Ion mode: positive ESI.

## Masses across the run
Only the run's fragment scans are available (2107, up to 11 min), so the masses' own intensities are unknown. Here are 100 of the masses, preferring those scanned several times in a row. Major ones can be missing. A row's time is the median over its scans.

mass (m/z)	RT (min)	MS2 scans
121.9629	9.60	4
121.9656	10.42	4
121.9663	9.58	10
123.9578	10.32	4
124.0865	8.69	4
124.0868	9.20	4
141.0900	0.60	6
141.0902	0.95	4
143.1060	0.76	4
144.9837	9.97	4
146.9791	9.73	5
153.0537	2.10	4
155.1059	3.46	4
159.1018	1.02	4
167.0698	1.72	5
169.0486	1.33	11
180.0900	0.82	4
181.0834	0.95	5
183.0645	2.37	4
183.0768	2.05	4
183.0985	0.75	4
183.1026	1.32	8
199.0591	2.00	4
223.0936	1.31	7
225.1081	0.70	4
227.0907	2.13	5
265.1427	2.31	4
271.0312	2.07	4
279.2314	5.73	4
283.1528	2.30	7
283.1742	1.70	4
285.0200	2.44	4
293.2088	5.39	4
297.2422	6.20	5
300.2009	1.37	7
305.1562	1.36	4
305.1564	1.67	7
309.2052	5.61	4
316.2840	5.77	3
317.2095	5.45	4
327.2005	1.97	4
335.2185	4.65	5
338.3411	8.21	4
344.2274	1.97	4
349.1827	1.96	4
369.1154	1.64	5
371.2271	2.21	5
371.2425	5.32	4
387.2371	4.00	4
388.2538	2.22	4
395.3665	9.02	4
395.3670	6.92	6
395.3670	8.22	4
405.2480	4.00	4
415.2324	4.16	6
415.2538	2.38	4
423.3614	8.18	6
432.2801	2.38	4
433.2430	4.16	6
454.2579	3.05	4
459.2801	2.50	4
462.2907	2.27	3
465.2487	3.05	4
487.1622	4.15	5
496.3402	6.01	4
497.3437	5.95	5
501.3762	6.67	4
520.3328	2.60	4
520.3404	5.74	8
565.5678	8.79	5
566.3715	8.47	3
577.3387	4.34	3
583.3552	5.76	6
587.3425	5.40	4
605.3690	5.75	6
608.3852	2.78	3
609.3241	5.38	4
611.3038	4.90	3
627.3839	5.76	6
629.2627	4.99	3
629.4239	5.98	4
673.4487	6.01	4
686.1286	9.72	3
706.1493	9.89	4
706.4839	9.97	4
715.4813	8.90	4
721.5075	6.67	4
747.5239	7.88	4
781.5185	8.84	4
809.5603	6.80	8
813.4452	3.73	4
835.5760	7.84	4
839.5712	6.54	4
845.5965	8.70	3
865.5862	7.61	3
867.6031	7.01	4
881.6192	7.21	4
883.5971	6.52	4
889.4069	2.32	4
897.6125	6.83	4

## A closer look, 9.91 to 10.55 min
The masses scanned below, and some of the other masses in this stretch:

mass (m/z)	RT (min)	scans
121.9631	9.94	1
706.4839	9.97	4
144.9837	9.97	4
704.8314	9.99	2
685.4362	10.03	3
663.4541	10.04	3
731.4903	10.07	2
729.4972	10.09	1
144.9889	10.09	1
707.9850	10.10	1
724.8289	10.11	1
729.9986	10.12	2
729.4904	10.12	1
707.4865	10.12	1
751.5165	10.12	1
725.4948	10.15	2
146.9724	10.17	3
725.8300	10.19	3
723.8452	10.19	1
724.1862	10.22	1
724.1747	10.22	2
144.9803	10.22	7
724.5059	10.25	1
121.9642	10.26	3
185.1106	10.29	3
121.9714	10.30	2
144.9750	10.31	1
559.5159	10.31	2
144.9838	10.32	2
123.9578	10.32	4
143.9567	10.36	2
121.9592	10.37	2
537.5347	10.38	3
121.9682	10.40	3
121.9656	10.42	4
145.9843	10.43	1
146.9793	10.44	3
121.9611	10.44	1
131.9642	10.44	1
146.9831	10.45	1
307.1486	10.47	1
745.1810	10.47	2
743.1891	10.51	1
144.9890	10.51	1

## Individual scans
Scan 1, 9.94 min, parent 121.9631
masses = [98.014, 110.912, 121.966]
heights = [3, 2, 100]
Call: Likely inorganic or metal-containing ion. This scan alone may not settle the call.

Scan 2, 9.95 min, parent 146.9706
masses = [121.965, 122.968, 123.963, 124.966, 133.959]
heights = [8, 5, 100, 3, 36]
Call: Likely inorganic or metal-containing ion.

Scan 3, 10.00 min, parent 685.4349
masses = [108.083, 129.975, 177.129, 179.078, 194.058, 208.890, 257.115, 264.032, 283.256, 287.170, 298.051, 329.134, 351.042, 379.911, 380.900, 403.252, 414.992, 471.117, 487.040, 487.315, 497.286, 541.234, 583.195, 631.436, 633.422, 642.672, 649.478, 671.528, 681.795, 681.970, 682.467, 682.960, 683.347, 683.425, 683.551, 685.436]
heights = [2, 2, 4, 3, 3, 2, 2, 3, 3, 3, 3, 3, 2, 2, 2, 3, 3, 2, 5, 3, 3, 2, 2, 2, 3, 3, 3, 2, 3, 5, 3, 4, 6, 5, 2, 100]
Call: Composition C42H63NaO4P+; not identified further. Another ion of the same compound would help confirm this.

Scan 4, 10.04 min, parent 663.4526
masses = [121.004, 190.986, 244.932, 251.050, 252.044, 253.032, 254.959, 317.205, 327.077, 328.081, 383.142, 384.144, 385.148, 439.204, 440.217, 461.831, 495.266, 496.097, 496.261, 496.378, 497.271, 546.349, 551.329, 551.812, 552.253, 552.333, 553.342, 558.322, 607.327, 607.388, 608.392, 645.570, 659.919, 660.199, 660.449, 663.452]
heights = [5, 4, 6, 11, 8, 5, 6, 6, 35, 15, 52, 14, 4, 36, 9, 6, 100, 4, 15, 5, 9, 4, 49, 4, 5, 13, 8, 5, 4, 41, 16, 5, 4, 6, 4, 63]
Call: Tentatively Tris(2,4-di-tert-butylphenyl)phosphate, CC(C)(C)c1ccc(OP(=O)(Oc2ccc(C(C)(C)C)cc2C(C)(C)C)Oc2ccc(C(C)(C)C)cc2C(C)(C)C)c(C(C)(C)C)c1 or a related isomer (C42H63O4P, [M+H]+).

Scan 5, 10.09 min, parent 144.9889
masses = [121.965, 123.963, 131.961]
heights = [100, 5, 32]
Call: Likely inorganic or metal-containing ion.

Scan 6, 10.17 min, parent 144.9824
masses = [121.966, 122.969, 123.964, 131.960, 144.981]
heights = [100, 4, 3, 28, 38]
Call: Likely inorganic or metal-containing ion.

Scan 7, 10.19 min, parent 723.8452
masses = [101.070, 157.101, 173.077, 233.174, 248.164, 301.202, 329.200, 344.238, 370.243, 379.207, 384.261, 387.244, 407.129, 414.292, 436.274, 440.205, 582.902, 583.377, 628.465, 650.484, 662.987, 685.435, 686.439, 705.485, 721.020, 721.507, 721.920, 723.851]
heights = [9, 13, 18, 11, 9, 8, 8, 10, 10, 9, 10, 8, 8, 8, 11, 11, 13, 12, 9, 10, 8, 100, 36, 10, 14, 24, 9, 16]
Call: By mass alone: 157.101 C12H13+, 101.070 C4H9N2O+.

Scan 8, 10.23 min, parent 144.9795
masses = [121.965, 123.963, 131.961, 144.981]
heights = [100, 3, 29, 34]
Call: Likely inorganic or metal-containing ion. This scan alone may not settle the call.

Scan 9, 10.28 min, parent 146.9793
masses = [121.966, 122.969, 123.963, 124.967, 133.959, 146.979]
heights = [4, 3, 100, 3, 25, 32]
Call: Likely inorganic or metal-containing ion.

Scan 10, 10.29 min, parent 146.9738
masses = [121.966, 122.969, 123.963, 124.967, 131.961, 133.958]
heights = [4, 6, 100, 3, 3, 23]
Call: Likely inorganic or metal-containing ion.

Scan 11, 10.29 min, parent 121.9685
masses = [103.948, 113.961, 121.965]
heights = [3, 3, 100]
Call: Likely inorganic or metal-containing ion. This scan alone may not settle the call.

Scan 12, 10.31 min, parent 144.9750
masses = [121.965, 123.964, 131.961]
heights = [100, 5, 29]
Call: Likely inorganic or metal-containing ion. This scan alone may not settle the call.

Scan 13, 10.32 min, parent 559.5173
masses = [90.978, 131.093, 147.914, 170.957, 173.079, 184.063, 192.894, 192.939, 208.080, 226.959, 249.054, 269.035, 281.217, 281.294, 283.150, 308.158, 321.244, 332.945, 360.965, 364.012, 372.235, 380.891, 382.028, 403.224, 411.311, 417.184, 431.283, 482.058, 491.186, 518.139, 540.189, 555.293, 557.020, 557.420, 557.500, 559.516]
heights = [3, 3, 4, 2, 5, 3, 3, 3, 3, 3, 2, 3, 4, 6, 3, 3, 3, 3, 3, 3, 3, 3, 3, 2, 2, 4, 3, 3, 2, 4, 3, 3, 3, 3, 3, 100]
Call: Composition C34H68N2NaO2+; not identified further. Another ion of the same compound would help confirm this.

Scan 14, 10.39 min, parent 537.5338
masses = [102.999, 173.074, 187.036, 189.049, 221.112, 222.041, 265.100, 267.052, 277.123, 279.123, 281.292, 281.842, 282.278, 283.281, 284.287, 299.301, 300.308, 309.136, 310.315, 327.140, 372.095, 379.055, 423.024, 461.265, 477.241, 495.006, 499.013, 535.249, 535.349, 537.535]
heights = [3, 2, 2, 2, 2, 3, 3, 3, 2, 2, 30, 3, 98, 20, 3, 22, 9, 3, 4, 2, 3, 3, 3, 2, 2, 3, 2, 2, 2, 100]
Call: Tentatively N-[2-(hexadecanoylamino)ethyl]hexadecanamide, CCCCCCCCCCCCCCCC(=O)NCCNC(=O)CCCCCCCCCCCCCCC or a related isomer (C34H68N2O2, [M+H]+). This scan alone may not settle the call.
Annotated peaks:
- m/z 282.278 C18H36NO+
- m/z 537.535 C34H69N2O2+ precursor

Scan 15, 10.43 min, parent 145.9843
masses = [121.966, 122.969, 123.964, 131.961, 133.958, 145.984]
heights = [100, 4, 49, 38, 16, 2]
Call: Likely inorganic or metal-containing ion.

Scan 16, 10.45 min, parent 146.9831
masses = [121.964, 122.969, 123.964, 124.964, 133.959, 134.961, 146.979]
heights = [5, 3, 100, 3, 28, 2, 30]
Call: Likely inorganic or metal-containing ion.

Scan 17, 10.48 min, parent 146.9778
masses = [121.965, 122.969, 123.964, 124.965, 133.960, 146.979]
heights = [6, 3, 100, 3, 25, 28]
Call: Likely inorganic or metal-containing ion.

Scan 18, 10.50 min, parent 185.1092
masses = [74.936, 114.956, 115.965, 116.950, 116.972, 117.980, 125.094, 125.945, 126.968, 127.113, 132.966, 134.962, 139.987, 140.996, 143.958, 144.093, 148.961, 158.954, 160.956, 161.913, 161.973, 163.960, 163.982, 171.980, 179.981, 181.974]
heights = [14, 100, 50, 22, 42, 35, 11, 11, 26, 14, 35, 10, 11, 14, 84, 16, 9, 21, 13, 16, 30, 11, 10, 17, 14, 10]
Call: Likely inorganic or metal-containing ion.

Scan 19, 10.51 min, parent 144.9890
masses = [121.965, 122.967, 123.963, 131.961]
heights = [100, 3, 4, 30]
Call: Likely inorganic or metal-containing ion.

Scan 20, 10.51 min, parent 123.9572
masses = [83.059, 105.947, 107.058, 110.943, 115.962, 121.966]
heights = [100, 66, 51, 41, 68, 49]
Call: Likely inorganic or metal-containing ion.

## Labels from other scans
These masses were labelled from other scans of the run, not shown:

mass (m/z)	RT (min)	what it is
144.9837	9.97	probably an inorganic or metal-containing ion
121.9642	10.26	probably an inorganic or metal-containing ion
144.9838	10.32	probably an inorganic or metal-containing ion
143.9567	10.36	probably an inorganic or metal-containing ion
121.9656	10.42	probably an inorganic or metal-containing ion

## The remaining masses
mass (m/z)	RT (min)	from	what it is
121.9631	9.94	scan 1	probably an inorganic or metal-containing ion
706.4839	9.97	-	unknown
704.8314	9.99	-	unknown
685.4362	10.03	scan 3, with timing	probably [M+Na]+ of the molecule that gives 663.4541 (tentatively Tris(2,4-di-tert-butylphenyl)phosphate or an isomer), usually a lab contaminant
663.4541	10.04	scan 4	tentatively Tris(2,4-di-tert-butylphenyl)phosphate or an isomer, C42H63O4P [M+H]+, usually a lab contaminant
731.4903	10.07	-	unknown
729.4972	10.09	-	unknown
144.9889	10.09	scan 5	probably an inorganic or metal-containing ion
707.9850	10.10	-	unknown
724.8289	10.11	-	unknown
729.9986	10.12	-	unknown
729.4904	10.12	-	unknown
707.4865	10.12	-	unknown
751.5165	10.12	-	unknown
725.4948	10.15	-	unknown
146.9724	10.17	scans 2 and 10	probably an inorganic or metal-containing ion
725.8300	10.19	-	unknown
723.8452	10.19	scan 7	unknown
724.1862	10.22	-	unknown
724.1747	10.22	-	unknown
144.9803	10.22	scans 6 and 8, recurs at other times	probably an inorganic or metal-containing ion (perhaps background, or a peak's tail)
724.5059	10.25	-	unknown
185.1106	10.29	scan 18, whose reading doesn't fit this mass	unknown
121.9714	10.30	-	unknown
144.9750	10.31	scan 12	probably an inorganic or metal-containing ion
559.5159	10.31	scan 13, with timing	probably [M+Na]+ of the molecule that gives 537.5347 (tentatively N-[2-(hexadecanoylamino)ethyl]hexadecanamide or an isomer), usually a lab contaminant
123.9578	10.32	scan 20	probably an inorganic or metal-containing ion
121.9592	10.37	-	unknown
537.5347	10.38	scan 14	tentatively N-[2-(hexadecanoylamino)ethyl]hexadecanamide or an isomer, C34H68N2O2 [M+H]+, usually a lab contaminant
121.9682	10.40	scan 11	probably an inorganic or metal-containing ion
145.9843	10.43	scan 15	probably an inorganic or metal-containing ion
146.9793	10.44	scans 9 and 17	probably an inorganic or metal-containing ion
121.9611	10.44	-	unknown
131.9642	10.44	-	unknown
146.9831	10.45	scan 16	probably an inorganic or metal-containing ion
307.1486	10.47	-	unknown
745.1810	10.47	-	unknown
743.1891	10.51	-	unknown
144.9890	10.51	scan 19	probably an inorganic or metal-containing ion

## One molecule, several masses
- At 10.04 min, 2 masses probably come from one molecule, tentatively Tris(2,4-di-tert-butylphenyl)phosphate or an isomer (C42H63O4P), usually a lab contaminant: 663.4541 [M+H]+ and 685.4362 [M+Na]+.
- At 10.38 min, 2 masses probably come from one molecule, tentatively N-[2-(hexadecanoylamino)ethyl]hexadecanamide or an isomer (C34H68N2O2), usually a lab contaminant: 537.5347 [M+H]+ and 559.5159 [M+Na]+.